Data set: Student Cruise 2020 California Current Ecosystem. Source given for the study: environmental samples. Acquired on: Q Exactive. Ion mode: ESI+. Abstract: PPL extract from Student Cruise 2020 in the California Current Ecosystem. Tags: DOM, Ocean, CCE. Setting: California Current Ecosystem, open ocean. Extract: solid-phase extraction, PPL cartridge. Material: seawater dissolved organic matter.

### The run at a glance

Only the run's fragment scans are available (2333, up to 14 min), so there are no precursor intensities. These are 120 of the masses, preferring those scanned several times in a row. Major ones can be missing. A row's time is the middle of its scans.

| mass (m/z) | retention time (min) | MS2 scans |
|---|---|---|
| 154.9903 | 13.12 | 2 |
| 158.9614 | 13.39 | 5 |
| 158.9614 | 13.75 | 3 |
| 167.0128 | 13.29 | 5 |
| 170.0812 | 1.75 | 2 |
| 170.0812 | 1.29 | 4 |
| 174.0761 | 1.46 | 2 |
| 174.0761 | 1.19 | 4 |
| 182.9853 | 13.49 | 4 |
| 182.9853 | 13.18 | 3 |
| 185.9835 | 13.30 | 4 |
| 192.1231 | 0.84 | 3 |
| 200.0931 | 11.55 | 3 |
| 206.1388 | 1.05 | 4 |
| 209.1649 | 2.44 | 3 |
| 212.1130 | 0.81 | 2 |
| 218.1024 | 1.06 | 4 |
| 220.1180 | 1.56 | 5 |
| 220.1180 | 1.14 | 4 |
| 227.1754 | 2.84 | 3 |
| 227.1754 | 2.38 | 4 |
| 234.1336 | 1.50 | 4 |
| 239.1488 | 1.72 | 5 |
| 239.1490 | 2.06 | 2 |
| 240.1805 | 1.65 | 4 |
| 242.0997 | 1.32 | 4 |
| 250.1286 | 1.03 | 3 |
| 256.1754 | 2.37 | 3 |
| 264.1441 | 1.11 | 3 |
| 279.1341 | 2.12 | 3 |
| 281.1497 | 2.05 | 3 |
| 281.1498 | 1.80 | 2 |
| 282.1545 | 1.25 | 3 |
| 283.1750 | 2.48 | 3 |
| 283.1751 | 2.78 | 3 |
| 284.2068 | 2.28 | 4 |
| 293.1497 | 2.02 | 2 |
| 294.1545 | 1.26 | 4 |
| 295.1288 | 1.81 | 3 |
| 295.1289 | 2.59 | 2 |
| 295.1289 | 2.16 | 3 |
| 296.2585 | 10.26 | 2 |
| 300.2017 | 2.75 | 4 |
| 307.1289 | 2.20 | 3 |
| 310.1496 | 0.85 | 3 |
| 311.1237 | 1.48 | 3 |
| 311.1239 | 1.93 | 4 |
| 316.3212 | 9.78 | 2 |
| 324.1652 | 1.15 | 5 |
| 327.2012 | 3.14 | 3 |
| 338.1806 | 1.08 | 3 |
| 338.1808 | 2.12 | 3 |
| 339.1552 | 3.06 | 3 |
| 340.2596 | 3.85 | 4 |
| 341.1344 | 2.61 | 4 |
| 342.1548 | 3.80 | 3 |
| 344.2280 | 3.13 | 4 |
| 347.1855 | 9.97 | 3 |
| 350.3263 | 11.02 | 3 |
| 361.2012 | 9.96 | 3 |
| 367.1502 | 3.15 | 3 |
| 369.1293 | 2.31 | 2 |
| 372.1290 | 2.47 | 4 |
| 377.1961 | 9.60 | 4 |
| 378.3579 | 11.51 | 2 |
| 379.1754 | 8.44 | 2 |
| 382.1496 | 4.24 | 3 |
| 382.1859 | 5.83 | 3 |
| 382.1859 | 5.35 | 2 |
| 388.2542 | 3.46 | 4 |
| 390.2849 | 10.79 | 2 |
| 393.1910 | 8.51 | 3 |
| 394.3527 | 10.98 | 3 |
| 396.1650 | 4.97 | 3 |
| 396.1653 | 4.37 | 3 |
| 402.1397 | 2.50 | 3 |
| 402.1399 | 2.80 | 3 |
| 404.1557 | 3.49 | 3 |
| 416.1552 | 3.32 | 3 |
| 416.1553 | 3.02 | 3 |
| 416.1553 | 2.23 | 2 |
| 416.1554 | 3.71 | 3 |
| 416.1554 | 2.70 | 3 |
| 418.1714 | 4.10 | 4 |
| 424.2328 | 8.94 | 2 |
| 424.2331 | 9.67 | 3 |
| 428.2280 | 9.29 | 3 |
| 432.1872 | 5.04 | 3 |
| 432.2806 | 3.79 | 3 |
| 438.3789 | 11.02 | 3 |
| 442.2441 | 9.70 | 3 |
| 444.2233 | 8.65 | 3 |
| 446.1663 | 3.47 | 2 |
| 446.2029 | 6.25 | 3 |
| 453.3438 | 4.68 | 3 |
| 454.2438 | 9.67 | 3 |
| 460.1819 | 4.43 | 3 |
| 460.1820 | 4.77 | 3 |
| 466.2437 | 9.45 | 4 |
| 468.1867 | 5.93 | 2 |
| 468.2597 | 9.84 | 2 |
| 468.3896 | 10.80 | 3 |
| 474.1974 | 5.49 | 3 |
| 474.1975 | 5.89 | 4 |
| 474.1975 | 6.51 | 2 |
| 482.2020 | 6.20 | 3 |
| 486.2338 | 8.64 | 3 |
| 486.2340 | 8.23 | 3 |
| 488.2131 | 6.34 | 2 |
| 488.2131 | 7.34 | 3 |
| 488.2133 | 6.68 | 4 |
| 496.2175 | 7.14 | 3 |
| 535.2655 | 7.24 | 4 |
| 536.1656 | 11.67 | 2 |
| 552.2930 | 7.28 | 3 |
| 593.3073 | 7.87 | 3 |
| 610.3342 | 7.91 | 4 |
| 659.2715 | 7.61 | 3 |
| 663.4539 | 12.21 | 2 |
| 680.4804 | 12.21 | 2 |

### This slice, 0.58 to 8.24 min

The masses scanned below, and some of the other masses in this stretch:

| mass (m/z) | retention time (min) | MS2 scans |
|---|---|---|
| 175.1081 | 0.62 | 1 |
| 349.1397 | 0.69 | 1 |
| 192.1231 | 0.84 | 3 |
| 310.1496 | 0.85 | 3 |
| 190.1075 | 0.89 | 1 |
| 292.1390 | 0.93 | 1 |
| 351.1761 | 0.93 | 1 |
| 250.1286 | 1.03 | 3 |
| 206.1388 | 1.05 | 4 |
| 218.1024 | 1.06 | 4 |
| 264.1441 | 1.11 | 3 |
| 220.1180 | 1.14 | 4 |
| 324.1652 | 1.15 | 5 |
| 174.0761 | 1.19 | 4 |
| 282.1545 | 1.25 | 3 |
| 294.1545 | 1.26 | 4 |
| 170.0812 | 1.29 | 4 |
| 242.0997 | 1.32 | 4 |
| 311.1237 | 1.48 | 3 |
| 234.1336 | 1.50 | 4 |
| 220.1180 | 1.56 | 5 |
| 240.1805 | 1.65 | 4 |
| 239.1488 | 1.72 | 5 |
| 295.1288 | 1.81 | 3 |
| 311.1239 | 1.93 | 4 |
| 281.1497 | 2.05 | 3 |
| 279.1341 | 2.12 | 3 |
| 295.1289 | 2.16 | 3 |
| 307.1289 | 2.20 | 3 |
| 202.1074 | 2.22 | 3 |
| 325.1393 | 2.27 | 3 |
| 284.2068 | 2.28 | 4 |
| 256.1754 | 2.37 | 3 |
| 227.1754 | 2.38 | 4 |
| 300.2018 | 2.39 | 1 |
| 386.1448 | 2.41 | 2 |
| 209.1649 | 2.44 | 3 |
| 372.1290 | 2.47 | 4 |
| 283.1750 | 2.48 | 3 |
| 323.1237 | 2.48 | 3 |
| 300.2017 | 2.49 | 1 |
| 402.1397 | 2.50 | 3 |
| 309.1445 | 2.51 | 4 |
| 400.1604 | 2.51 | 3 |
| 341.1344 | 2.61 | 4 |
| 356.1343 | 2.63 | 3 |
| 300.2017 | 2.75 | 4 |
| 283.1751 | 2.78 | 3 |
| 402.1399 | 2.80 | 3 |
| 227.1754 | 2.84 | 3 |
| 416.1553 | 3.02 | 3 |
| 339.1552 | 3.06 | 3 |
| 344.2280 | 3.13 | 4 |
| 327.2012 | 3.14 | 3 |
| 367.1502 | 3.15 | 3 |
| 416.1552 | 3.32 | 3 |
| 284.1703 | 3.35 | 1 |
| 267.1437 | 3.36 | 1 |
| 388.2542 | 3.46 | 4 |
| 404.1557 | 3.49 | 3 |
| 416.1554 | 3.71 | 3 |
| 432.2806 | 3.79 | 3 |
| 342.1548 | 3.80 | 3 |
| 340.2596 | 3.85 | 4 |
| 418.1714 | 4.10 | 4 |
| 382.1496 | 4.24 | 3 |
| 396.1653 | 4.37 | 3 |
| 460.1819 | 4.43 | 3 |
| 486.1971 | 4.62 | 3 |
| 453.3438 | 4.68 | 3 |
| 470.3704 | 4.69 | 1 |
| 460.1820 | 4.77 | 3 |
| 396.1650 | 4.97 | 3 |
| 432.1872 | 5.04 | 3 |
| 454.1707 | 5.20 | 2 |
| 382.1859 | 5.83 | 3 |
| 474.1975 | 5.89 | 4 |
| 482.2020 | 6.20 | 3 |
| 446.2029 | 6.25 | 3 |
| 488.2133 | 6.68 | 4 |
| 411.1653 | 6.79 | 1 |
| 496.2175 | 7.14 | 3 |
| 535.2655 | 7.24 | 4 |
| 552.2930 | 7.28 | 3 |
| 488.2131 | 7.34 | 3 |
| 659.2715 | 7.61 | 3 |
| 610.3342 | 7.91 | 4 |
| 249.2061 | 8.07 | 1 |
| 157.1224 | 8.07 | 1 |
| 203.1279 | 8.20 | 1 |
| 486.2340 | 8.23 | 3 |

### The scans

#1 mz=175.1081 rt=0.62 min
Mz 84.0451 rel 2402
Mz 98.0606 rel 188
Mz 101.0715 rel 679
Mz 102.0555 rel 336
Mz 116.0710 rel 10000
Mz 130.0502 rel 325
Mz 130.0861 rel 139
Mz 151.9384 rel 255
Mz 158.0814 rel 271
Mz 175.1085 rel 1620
Likely formula C7H14N2O3 ([M+H]+, ion C7H15N2O3+). (p = 0.93). Class: Carboxylic acids and derivatives.
Chance of each structure for C7H14N2O3 [M+H]+:
- 2-[(4-amino-4-oxobutan-2-yl)amino]propanoic acid, CC(CC(N)=O)NC(C)C(=O)O 0.34
- methyl 3-[(3-amino-3-oxopropyl)amino]propanoate, COC(=O)CCNCCC(N)=O 0.03
- Glutamine, N-ethyl-, CCNC(CCC(N)=O)C(=O)O 0.03
- not listed 0.60
Fragment ions:
- 84.0451 C4H6NO+ loss of C3H9NO2
- 101.0715 C4H9N2O+ loss of C3H6O2
- 116.0710 C5H10NO2+ loss of C2H5NO
- 175.1085 precursor

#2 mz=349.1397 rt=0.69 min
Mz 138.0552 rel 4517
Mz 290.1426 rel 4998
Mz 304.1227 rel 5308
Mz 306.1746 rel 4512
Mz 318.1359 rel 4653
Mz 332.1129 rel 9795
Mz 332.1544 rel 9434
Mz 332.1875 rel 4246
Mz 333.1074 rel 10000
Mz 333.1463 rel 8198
Ion formula probably C17H21N2O6+.

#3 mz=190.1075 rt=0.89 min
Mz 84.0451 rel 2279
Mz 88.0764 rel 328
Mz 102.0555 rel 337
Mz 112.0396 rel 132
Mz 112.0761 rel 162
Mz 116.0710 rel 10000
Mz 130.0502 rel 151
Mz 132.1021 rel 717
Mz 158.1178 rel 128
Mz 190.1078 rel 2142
The ion is C8H16NO4+. (p = 1.00).
Fragment ions:
- 84.0451 C4H6NO+ loss of C4H10O3
- 116.0710 C5H10NO2+ loss of C3H6O2
- 132.1021 C6H14NO2+ loss of C2H2O2
- 190.1078 precursor

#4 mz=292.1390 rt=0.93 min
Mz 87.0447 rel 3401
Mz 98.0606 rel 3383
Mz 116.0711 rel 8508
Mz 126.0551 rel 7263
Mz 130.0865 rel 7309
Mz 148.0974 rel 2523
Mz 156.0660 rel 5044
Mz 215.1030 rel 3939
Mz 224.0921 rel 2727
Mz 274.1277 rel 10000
The ion is C12H22NO7+. (p = 0.99).
Fragment ions:
- 87.0447 C4H7O2+
- 98.0606 C5H8NO+ loss of C7H14O6
- 116.0711 C5H10NO2+ loss of C7H12O5
- 126.0551 C6H8NO2+ loss of C6H14O5
- 130.0865 C6H12NO2+ loss of C6H10O5
- 148.0974 C6H14NO3+ loss of C6H8O4
- 156.0660 C7H10NO3+ loss of C5H12O4
- 224.0921 C11H14NO4+

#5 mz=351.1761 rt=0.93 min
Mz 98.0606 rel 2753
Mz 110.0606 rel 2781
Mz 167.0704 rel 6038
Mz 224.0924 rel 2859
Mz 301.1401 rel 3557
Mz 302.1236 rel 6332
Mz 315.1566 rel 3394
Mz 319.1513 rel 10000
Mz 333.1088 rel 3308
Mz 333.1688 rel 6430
Likely formula C14H26N2O8 ([M+H]+, ion C14H27N2O8+). (p = 0.96).
Fragment ions:
- 98.0606 C5H8NO+
- 110.0606 C6H8NO+
- 167.0704 C9H11O3+
- 224.0924 C11H14NO4+
- 301.1401 C13H21N2O6+
- 302.1236 C13H20NO7+
- 315.1566 C14H23N2O6+ loss of 2 H2O
- 319.1513 C13H23N2O7+ loss of CH4O

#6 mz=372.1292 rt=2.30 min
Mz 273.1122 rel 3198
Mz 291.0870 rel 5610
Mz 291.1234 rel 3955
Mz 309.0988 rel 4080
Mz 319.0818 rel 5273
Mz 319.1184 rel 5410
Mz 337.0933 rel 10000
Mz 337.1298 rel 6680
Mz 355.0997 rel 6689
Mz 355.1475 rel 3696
The ion is C16H22NO9+. (p = 1.00).
Fragment ions:
- 291.0870 C15H15O6+
- 309.0988 C15H17O7+ loss of CH5NO2
- 319.0818 C16H15O7+ loss of 2 H2O + NH3
- 337.0933 C16H17O8+ loss of H2O + NH3

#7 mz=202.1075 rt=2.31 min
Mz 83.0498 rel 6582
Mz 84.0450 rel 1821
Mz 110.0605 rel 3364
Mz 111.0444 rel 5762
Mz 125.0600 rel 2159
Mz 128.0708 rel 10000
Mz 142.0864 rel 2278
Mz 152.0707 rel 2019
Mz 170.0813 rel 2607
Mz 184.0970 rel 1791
The ion is C9H16NO4+. (p = 1.00).
Fragment ions:
- 83.0498 C5H7O+ loss of C4H9NO3
- 84.0450 C4H6NO+ loss of C5H10O3
- 110.0605 C6H8NO+ loss of C3H8O3
- 111.0444 C6H7O2+ loss of C3H9NO2
- 125.0600 C7H9O2+ loss of C2H7NO2
- 128.0708 C6H10NO2+ loss of C3H6O2
- 142.0864 C7H12NO2+ loss of C2H4O2
- 152.0707 C8H10NO2+
- 170.0813 C8H12NO3+ loss of CH4O
- 184.0970 C9H14NO3+ loss of H2O

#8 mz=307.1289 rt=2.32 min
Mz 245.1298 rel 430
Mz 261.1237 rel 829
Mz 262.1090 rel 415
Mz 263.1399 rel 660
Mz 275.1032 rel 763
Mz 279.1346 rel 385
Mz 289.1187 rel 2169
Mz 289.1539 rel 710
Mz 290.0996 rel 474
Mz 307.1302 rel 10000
The ion is C15H19N2O5+. (p = 1.00).
Fragment ions:
- 245.1298 C14H17N2O2+ loss of CH2O3
- 261.1237 C14H17N2O3+ loss of CH2O2
- 262.1090 C14H16NO4+ loss of CH3NO
- 263.1399 C14H19N2O3+ loss of CO2
- 275.1032 C14H15N2O4+ loss of CH4O
- 279.1346 C14H19N2O4+ loss of CO
- 289.1187 C15H17N2O4+ loss of H2O
- 307.1302 precursor

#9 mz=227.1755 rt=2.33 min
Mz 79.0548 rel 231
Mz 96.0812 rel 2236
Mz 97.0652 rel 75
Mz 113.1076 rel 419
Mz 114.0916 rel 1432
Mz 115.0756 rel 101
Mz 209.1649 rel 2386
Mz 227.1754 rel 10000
The ion is C12H23N2O2+. (p = 0.99).
Fragment ions:
- 79.0548 C6H7+ loss of C6H16N2O2
- 96.0812 C6H10N+ loss of C6H13NO2
- 113.1076 C6H13N2+ loss of C6H10O2
- 114.0916 C6H12NO+ loss of C6H11NO
- 115.0756 C6H11O2+ loss of C6H12N2
- 209.1649 C12H21N2O+ loss of H2O
- 227.1754 precursor

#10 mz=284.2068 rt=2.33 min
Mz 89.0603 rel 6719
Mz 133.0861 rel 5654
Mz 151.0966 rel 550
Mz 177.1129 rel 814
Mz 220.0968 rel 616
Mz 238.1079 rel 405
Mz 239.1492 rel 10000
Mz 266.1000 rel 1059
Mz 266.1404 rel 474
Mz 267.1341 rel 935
Likely formula C12H26O6 ([M+NH4]+, ion C12H30NO6+). (p = 0.91). Class: Organooxygen compounds.
Chance of each structure for C12H26O6 [M+NH4]+:
- 3,6,9,12,15-Pentaoxaheptadecan-1-ol, CCOCCOCCOCCOCCOCCO 0.41
- not listed 0.59
Fragment ions:
- 89.0603 C4H9O2+
- 133.0861 C6H13O3+
- 151.0966 C6H15O4+ loss of C6H15NO2
- 239.1492 C10H23O6+ loss of C2H7N

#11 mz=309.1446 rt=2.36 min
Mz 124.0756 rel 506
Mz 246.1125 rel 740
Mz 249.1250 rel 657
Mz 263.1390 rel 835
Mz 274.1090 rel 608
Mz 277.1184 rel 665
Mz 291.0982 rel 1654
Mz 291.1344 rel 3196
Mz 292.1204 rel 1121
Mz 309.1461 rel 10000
The ion is C15H21N2O5+. (p = 0.99).
Fragment ions:
- 124.0756 C7H10NO+ loss of C8H11NO4
- 246.1125 C14H16NO3+ loss of CH5NO2
- 249.1250 C13H17N2O3+ loss of C2H4O2
- 263.1390 C14H19N2O3+ loss of CH2O2
- 274.1090 C15H16NO4+ loss of H2O + NH3
- 277.1184 C14H17N2O4+ loss of CH4O
- 291.1344 C15H19N2O4+ loss of H2O
- 309.1461 precursor

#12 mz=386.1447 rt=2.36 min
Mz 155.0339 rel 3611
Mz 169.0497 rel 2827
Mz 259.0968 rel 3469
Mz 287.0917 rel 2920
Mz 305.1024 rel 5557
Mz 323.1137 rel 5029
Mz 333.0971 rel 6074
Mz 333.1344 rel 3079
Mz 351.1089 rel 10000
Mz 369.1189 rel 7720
The ion is C17H24NO9+. (p = 1.00).
Fragment ions:
- 155.0339 C7H7O4+
- 169.0497 C8H9O4+
- 259.0968 C15H15O4+
- 287.0917 C16H15O5+
- 305.1024 C16H17O6+
- 323.1137 C16H19O7+ loss of CH5NO2
- 333.0971 C17H17O7+ loss of 2 H2O + NH3
- 351.1089 C17H19O8+ loss of H2O + NH3
- 369.1189 C17H21O9+ loss of NH3

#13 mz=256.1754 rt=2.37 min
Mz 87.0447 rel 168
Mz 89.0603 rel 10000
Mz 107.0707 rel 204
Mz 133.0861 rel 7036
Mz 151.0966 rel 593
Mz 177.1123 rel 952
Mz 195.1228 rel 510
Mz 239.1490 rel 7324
pentaethylene glycol, OCCOCCOCCOCCOCCO; C10H22O6, [M+NH4]+. No standard was run. (p = 0.91). Class: Organooxygen compounds.
Chance of each structure for C10H22O6 [M+NH4]+:
- pentaethylene glycol, OCCOCCOCCOCCOCCO 0.91
- not listed 0.09
Fragment ions:
- 89.0603 C4H9O2+ (piece *CCOCCO)
- 133.0861 C6H13O3+ (piece *CCOCCOCCO)
- 151.0966 C6H15O4+ (piece *OCCOCCOCCO)
- 177.1123 C8H17O4+ (piece *CCOCCOCCOCCO)
- 195.1228 C8H19O5+ (piece *OCCOCCOCCOCCO)
- 239.1490 C10H23O6+ loss of NH3

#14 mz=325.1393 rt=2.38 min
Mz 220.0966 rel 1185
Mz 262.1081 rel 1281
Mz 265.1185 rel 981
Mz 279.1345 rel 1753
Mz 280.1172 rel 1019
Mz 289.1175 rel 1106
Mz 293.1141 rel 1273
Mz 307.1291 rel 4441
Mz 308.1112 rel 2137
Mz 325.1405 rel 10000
The ion is C15H21N2O6+. (p = 0.99).
Fragment ions:
- 262.1081 C14H16NO4+ loss of CH5NO2
- 265.1185 C13H17N2O4+ loss of C2H4O2
- 279.1345 C14H19N2O4+ loss of CH2O2
- 293.1141 C14H17N2O5+ loss of CH4O
- 307.1291 C15H19N2O5+ loss of H2O
- 325.1405 precursor

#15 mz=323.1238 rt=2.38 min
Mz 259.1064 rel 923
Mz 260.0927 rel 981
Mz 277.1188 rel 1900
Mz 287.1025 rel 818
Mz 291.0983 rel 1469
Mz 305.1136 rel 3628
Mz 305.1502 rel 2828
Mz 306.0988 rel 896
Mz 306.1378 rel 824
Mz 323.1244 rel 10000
The ion is C15H19N2O6+. (p = 0.99).
Fragment ions:
- 259.1064 C11H17NO6+•
- 260.0927 C14H14NO4+ loss of CH5NO2
- 277.1188 C14H17N2O4+ loss of CH2O2
- 291.0983 C14H15N2O5+ loss of CH4O
- 305.1136 C15H17N2O5+ loss of H2O
- 306.0988 C15H16NO6+ loss of NH3
- 323.1244 precursor

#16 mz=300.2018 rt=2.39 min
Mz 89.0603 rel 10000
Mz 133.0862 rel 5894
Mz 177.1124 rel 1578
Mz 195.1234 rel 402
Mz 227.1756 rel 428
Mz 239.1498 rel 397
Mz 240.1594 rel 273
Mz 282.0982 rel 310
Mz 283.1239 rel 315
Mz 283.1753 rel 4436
Hexaethylene glycol, OCCOCCOCCOCCOCCOCCO; C12H26O7, [M+NH4]+. No standard was run. (p = 0.95). Class: Organooxygen compounds.
Chance of each structure for C12H26O7 [M+NH4]+:
- Hexaethylene glycol, OCCOCCOCCOCCOCCOCCO 0.95
- not listed 0.05
Fragment ions:
- 89.0603 C4H9O2+ (piece *CCOCCO)
- 133.0862 C6H13O3+ (piece *CCOCCOCCO)
- 195.1234 C8H19O5+ (piece *OCCOCCOCCOCCO)
- 283.1753 C12H27O7+ loss of NH3

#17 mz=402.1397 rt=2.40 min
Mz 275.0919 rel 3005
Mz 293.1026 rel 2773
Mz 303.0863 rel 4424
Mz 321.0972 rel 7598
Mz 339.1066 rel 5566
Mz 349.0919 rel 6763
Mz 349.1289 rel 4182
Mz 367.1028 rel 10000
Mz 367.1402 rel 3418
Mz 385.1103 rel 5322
Likely formula C17H20O10 ([M+NH4]+, ion C17H24NO10+). (p = 0.95).
Fragment ions:
- 275.0919 C15H15O5+
- 293.1026 C15H17O6+ loss of C2H7NO4
- 321.0972 C16H17O7+
- 367.1028 C17H19O9+ loss of H2O + NH3

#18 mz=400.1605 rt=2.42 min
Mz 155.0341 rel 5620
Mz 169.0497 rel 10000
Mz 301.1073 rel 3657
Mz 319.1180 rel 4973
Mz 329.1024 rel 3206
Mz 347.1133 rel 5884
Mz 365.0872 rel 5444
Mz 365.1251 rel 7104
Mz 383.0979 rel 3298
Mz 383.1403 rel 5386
Likely formula C18H22O9 ([M+NH4]+, ion C18H26NO9+). (p = 0.97).
Fragment ions:
- 155.0341 C7H7O4+
- 169.0497 C8H9O4+
- 301.1073 C17H17O5+
- 319.1180 C17H19O6+
- 329.1024 C18H17O6+
- 347.1133 C18H19O7+ loss of 2 H2O + NH3
- 365.1251 C18H21O8+ loss of H2O + NH3

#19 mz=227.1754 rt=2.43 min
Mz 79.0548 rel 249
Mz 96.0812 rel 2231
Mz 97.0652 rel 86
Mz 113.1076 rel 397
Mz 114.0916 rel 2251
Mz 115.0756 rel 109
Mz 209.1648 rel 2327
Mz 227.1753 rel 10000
The ion is C12H23N2O2+. (p = 0.99).
Fragment ions:
- 79.0548 C6H7+ loss of C6H16N2O2
- 96.0812 C6H10N+ loss of C6H13NO2
- 113.1076 C6H13N2+ loss of C6H10O2
- 114.0916 C6H12NO+ loss of C6H11NO
- 115.0756 C6H11O2+ loss of C6H12N2
- 209.1648 C12H21N2O+ loss of H2O
- 227.1753 precursor

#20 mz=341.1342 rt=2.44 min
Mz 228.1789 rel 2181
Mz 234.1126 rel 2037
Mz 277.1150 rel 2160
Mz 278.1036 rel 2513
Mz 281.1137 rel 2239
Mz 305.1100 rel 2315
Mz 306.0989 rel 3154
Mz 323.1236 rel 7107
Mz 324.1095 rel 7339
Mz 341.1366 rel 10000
The ion is C15H21N2O7+. (p = 0.99).
Fragment ions:
- 234.1126 C13H16NO3+ loss of C2H5NO4
- 278.1036 C14H16NO5+ loss of CH5NO2
- 281.1137 C13H17N2O5+ loss of C2H4O2
- 306.0989 C15H16NO6+ loss of H2O + NH3
- 324.1095 C15H18NO7+ loss of NH3
- 341.1366 precursor

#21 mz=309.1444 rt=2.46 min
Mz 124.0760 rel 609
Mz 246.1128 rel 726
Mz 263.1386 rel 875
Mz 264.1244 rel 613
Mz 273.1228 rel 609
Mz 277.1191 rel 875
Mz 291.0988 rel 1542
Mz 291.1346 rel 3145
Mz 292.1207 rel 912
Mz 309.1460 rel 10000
The ion is C15H21N2O5+. (p = 1.00).
Fragment ions:
- 124.0760 C7H10NO+ loss of C8H11NO4
- 246.1128 C14H16NO3+ loss of CH5NO2
- 264.1244 C14H18NO4+ loss of CH3NO
- 277.1191 C14H17N2O4+ loss of CH4O
- 291.1346 C15H19N2O4+ loss of H2O
- 309.1460 precursor

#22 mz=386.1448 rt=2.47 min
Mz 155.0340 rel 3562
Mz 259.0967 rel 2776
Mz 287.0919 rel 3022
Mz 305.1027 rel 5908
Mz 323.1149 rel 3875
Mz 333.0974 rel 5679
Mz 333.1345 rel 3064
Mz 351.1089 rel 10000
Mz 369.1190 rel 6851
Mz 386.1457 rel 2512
The ion is C17H24NO9+. (p = 1.00).
Fragment ions:
- 155.0340 C7H7O4+
- 259.0967 C15H15O4+
- 287.0919 C16H15O5+
- 305.1027 C16H17O6+
- 333.0974 C17H17O7+ loss of 2 H2O + NH3
- 351.1089 C17H19O8+ loss of H2O + NH3
- 369.1190 C17H21O9+ loss of NH3
- 386.1457 precursor

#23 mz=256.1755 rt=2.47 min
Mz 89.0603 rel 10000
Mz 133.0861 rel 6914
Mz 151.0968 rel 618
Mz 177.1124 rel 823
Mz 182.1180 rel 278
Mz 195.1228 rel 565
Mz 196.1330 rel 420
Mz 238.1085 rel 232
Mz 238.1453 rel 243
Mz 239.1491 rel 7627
pentaethylene glycol, OCCOCCOCCOCCOCCO; C10H22O6, [M+NH4]+. No standard was run. (p = 0.91). Class: Organooxygen compounds.
Chance of each structure for C10H22O6 [M+NH4]+:
- pentaethylene glycol, OCCOCCOCCOCCOCCO 0.91
- not listed 0.09
Fragment ions:
- 89.0603 C4H9O2+ (piece *CCOCCO)
- 133.0861 C6H13O3+ (piece *CCOCCOCCO)
- 151.0968 C6H15O4+ (piece *OCCOCCOCCO)
- 177.1124 C8H17O4+ (piece *CCOCCOCCOCCO)
- 195.1228 C8H19O5+ (piece *OCCOCCOCCOCCO)
- 239.1491 C10H23O6+ loss of NH3

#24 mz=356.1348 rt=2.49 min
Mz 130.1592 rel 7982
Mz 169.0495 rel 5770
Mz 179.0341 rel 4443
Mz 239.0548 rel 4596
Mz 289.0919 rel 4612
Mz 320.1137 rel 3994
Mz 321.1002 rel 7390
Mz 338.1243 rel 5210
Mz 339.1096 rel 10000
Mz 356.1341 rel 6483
The ion is C16H22NO8+. (p = 0.99).
Fragment ions:
- 169.0495 C8H9O4+ loss of C8H13NO4
- 179.0341 C9H7O4+ loss of C7H15NO4
- 289.0919 C12H17O8+ loss of C4H5N
- 320.1137 C16H18NO6+ loss of 2 H2O
- 338.1243 C16H20NO7+ loss of H2O
- 339.1096 C16H19O8+ loss of NH3
- 356.1341 precursor

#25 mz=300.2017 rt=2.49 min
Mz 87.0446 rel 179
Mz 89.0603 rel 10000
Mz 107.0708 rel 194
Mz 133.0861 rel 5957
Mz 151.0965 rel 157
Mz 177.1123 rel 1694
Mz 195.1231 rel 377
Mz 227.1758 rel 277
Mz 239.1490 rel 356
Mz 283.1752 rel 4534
Hexaethylene glycol, OCCOCCOCCOCCOCCOCCO; C12H26O7, [M+NH4]+. No standard was run. (p = 0.95). Class: Organooxygen compounds.
Chance of each structure for C12H26O7 [M+NH4]+:
- Hexaethylene glycol, OCCOCCOCCOCCOCCOCCO 0.95
- not listed 0.05
Fragment ions:
- 89.0603 C4H9O2+ (piece *CCOCCO)
- 133.0861 C6H13O3+ (piece *CCOCCOCCO)
- 283.1752 C12H27O7+ loss of NH3

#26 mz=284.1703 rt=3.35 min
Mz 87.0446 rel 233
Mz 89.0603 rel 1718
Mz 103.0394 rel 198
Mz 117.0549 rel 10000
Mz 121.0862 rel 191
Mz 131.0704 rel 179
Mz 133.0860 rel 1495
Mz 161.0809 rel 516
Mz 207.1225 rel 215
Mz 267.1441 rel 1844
[M+NH4]+ of C11H22O7; best candidate, uncertain: COC(=O)COCCOCCOCCOCCO. (p = 0.69).
Chance of each structure for C11H22O7 [M+NH4]+:
- COC(=O)COCCOCCOCCOCCO 0.69
- not listed 0.31
Fragment ions:
- 89.0603 C4H9O2+ loss of C7H17NO5
- 117.0549 C5H9O3+
- 133.0860 C6H13O3+ loss of C5H13NO4
- 267.1441 C11H23O7+ loss of NH3

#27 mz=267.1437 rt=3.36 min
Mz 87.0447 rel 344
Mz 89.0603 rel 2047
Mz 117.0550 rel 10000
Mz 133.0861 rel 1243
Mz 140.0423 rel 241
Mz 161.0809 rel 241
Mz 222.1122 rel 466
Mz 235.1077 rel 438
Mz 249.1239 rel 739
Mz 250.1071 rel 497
Appears at about the same time as scan 26, and the two masses fit one molecule, C11H22O7, as [M+NH4]+ there and [M+H]+ here. The ion is then C11H23O7+.
Chance of each structure for C11H22O7 [M+H]+:
- COC(=O)COCCOCCOCCOCCO 0.22
- not listed 0.78
Fragment ions:
- 89.0603 C4H9O2+ loss of C7H14O5
- 117.0550 C5H9O3+ loss of C6H14O4
- 133.0861 C6H13O3+ loss of C5H10O4

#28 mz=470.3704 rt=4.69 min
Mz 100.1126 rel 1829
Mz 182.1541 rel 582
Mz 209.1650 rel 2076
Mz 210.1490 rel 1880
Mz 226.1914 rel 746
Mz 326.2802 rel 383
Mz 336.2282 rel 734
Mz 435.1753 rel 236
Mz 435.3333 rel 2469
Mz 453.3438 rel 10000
[M+NH4]+ of C24H44N4O4; best candidate, uncertain: O=C1CCCCC(=O)NCCCCCCNC(=O)CCCCC(=O)NCCCCCCN1. (p = 0.68). Class: Lactams.
Chance of each structure for C24H44N4O4 [M+NH4]+:
- O=C1CCCCC(=O)NCCCCCCNC(=O)CCCCC(=O)NCCCCCCN1 0.68
- not listed 0.32
Fragment ions:
- 100.1126 C6H14N+
- 182.1541 C11H20NO+
- 209.1650 C12H21N2O+
- 210.1490 C12H20NO2+
- 226.1914 C12H24N3O+
- 435.3333 C24H43N4O3+ loss of H2O + NH3
- 453.3438 C24H45N4O4+ loss of NH3

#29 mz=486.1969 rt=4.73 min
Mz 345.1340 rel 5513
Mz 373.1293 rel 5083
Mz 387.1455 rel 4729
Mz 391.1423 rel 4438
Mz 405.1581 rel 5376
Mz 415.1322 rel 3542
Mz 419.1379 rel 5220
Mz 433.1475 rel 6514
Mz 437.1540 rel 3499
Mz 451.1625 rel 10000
Likely formula C22H28O11 ([M+NH4]+, ion C22H32NO11+). (p = 0.96).
Fragment ions:
- 345.1340 C19H21O6+
- 373.1293 C20H21O7+
- 387.1455 C21H23O7+
- 451.1625 C22H27O10+ loss of H2O + NH3

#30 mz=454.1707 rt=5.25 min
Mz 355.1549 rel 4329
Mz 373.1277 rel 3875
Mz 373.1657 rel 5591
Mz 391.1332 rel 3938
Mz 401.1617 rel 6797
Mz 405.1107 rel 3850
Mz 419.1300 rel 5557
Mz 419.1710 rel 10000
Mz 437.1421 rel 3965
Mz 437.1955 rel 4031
Likely formula C21H24O10 ([M+NH4]+, ion C21H28NO10+).

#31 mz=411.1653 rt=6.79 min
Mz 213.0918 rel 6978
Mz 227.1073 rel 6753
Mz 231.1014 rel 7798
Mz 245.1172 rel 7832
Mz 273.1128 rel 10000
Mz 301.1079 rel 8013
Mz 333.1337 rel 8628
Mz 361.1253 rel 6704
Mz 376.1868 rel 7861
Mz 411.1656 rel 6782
Likely formula C20H26O9 ([M+H]+, ion C20H27O9+). (p = 0.91).
Fragment ions:
- 213.0918 C14H13O2+ loss of C6H14O7
- 227.1073 C15H15O2+ loss of C5H12O7
- 245.1172 C15H17O3+ loss of C5H10O6
- 273.1128 C16H17O4+ loss of C4H10O5
- 301.1079 C17H17O5+
- 333.1337 C18H21O6+ loss of C2H6O3
- 411.1656 precursor

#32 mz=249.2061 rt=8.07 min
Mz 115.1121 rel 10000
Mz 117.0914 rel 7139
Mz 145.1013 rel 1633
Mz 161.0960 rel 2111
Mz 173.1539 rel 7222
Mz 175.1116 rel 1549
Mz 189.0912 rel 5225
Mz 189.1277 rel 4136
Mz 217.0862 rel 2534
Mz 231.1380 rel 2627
Likely formula C13H28O4 ([M+H]+, ion C13H29O4+). (p = 0.98). Class: Organooxygen compounds.
Fragment ions:
- 115.1121 C7H15O+ loss of C6H14O3
- 117.0914 C6H13O2+ loss of C7H16O2
- 173.1539 C10H21O2+ loss of C3H8O2

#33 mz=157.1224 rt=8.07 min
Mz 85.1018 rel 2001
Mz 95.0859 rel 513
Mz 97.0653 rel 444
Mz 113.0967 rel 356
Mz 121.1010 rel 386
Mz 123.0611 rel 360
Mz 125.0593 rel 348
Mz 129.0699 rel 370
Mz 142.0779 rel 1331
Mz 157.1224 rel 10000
The ion is C9H17O2+. (p = 0.99).
Chance of each structure:
- ethenyl heptanoate, C=COC(=O)CCCCCC as [M+H]+ 0.05
- 2-hydroxyethyl heptanoate, CCCCCCC(=O)OCCO as [M+H-H2O]+ 0.05
- not listed 0.90
Fragment ions:
- 85.1018 C6H13+ loss of C3H4O2
- 95.0859 C7H11+ loss of C2H6O2
- 97.0653 C6H9O+ loss of C3H8O
- 113.0967 C7H13O+ loss of C2H4O
- 121.1010 C9H13+ loss of 2 H2O
- 157.1224 precursor

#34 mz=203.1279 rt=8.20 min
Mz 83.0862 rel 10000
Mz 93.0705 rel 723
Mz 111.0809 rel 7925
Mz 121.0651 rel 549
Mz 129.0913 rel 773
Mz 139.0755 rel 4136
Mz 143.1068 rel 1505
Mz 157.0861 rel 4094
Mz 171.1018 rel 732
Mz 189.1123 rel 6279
Likely formula C10H18O4 ([M+H]+, ion C10H19O4+). (p = 0.99). Class: Fatty Acyls.
Chance of each structure for C10H18O4 [M+H]+:
- 8-ethoxy-8-oxooctanoic acid, CCOC(=O)CCCCCCC(=O)O 0.18
- Dimethyl suberate, COC(=O)CCCCCCC(=O)OC 0.13
- Sebacic acid, O=C(O)CCCCCCCCC(=O)O 0.09
- COC(=O)CCCCCCCC(=O)O 0.08
- not listed 0.52
Fragment ions:
- 83.0862 C6H11+ loss of C4H8O4
- 93.0705 C7H9+
- 111.0809 C7H11O+ loss of C3H8O3
- 121.0651 C8H9O+
- 129.0913 C7H13O2+ loss of C3H6O2
- 139.0755 C8H11O2+
- 143.1068 C8H15O2+ loss of C2H4O2
- 157.0861 C8H13O3+ loss of C2H6O
- 171.1018 C9H15O3+ loss of CH4O
- 189.1123 C9H17O4+ loss of CH2

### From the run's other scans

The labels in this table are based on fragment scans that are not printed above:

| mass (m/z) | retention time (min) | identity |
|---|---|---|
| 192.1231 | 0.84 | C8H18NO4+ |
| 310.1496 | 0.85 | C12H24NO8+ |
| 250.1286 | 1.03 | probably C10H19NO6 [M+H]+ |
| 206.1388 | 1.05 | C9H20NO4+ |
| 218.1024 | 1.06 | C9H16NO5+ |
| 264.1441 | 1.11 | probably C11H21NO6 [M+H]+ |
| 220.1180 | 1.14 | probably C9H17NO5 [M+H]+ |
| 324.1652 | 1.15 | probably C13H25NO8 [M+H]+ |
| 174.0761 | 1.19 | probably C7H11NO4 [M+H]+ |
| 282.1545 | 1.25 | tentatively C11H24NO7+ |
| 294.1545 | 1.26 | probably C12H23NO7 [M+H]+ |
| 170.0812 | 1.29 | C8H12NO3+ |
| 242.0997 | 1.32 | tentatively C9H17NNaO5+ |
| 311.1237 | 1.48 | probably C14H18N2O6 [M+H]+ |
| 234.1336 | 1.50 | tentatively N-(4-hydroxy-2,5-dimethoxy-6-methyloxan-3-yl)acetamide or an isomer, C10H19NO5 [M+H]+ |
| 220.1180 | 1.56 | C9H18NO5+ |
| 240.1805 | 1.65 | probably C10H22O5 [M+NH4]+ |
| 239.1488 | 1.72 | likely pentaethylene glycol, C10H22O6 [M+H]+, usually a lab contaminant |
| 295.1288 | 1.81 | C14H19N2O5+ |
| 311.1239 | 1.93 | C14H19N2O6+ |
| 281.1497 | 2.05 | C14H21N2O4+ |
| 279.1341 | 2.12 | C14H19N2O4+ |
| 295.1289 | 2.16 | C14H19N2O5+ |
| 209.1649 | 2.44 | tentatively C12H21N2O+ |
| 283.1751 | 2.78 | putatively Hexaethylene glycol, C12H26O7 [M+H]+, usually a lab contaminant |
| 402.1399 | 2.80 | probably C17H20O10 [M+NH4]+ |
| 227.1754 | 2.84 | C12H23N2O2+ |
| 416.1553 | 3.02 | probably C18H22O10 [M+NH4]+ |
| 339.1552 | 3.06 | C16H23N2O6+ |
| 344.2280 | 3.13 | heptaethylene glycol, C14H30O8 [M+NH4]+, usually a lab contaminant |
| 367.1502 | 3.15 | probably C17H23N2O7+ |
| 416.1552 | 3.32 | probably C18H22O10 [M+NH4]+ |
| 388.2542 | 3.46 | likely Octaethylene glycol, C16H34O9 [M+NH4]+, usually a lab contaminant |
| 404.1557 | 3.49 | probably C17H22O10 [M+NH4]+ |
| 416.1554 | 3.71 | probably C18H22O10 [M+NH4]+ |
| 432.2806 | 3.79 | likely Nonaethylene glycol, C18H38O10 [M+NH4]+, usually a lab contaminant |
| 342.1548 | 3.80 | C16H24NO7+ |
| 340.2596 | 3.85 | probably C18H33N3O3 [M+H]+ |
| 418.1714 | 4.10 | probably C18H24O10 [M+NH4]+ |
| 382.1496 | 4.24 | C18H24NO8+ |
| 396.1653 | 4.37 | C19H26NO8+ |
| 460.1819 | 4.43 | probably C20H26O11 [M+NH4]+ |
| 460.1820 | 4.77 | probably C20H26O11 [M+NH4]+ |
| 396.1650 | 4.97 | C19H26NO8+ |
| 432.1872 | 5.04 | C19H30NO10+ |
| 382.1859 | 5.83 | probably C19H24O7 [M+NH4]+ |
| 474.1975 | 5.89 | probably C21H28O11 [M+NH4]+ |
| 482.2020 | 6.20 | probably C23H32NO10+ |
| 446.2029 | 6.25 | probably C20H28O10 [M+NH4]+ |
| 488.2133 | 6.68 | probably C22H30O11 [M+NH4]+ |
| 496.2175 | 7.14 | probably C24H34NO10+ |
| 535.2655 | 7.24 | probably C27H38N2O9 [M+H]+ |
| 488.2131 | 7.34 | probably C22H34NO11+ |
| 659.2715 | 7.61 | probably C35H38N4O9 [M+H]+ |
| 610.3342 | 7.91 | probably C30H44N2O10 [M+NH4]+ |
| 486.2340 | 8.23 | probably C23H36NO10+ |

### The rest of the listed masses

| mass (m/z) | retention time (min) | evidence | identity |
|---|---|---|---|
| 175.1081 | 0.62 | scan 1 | probably C7H14N2O3 [M+H]+ |
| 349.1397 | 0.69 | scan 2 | tentatively C17H21N2O6+ |
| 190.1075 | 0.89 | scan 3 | C8H16NO4+ |
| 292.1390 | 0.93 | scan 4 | C12H22NO7+ |
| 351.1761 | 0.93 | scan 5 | probably C14H26N2O8 [M+H]+ |
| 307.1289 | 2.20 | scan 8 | C15H19N2O5+ |
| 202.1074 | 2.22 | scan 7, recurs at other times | C9H16NO4+ (perhaps background, or a peak's tail) |
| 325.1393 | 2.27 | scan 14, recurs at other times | C15H21N2O6+ (perhaps background, or a peak's tail) |
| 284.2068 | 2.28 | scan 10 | probably C12H26O6 [M+NH4]+ |
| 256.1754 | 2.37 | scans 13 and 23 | pentaethylene glycol, C10H22O6 [M+NH4]+, usually a lab contaminant |
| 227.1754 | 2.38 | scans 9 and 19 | C12H23N2O2+ |
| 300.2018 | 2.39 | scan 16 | Hexaethylene glycol, C12H26O7 [M+NH4]+, usually a lab contaminant |
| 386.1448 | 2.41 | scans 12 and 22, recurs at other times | C17H24NO9+ (perhaps background, or a peak's tail) |
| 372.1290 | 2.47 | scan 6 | C16H22NO9+ |
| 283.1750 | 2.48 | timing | probably [M+H]+ of the molecule that gives 300.2017 (Hexaethylene glycol), usually a lab contaminant |
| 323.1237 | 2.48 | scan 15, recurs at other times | C15H19N2O6+ (perhaps background, or a peak's tail) |
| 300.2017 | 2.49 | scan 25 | Hexaethylene glycol, C12H26O7 [M+NH4]+, usually a lab contaminant |
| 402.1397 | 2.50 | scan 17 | probably C17H20O10 [M+NH4]+ |
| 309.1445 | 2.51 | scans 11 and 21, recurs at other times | C15H21N2O5+ (perhaps background, or a peak's tail) |
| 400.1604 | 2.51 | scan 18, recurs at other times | probably C18H22O9 [M+NH4]+ (perhaps background, or a peak's tail) |
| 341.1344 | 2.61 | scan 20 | C15H21N2O7+ |
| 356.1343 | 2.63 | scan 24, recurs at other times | C16H22NO8+ (perhaps background, or a peak's tail) |
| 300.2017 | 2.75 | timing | probably [M+NH4]+ of the molecule that gives 283.1751 (putatively Hexaethylene glycol), usually a lab contaminant |
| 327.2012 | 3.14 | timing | probably [M+H]+ of the molecule that gives 344.2280 (heptaethylene glycol), usually a lab contaminant |
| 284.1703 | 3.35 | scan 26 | tentatively COC(=O)COCCOCCOCCOCCO, C11H22O7 [M+NH4]+, usually a lab contaminant |
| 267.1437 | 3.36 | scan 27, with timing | probably [M+H]+ of the molecule that gives 284.1703 (tentatively COC(=O)COCCOCCOCCOCCO), usually a lab contaminant |
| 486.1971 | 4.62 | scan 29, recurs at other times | probably C22H28O11 [M+NH4]+ (perhaps background, or a peak's tail) |
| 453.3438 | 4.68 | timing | probably [M+H]+ of the molecule that gives 470.3704 (tentatively O=C1CCCCC(=O)NCCCCCCNC(=O)CCCCC(=O)NCCCCCCN1), usually a lab contaminant |
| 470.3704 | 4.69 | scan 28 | tentatively O=C1CCCCC(=O)NCCCCCCNC(=O)CCCCC(=O)NCCCCCCN1, C24H44N4O4 [M+NH4]+, usually a lab contaminant |
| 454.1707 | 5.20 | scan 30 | probably C21H24O10 [M+NH4]+ |
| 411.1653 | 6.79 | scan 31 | probably C20H26O9 [M+H]+ |
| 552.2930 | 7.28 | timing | probably [M+NH4]+ of the molecule that gives 535.2655 (C27H38N2O9) |
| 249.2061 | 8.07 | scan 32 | probably C13H28O4 [M+H]+ |
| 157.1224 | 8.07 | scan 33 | C9H17O2+ |
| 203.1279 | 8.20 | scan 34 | probably C10H18O4 [M+H]+ |

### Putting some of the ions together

- At 2.49 min, 2 masses probably come from one molecule, Hexaethylene glycol (C12H26O7), usually a lab contaminant: 300.2017 [M+NH4]+ and 283.1750 [M+H]+.
- At 2.78 min, 2 masses probably come from one molecule, putatively Hexaethylene glycol (C12H26O7), usually a lab contaminant: 283.1751 [M+H]+ and 300.2017 [M+NH4]+.
- At 3.13 min, 2 masses probably come from one molecule, heptaethylene glycol (C14H30O8), usually a lab contaminant: 344.2280 [M+NH4]+ and 327.2012 [M+H]+.
- At 3.35 min, 2 masses probably come from one molecule, tentatively COC(=O)COCCOCCOCCOCCO (C11H22O7), usually a lab contaminant: 284.1703 [M+NH4]+ and 267.1437 [M+H]+.
- At 4.69 min, 2 masses probably come from one molecule, tentatively O=C1CCCCC(=O)NCCCCCCNC(=O)CCCCC(=O)NCCCCCCN1 (C24H44N4O4), usually a lab contaminant: 470.3704 [M+NH4]+ and 453.3438 [M+H]+.
- At 7.24 min, 2 masses probably come from one molecule, C27H38N2O9: 535.2655 [M+H]+ and 552.2930 [M+NH4]+.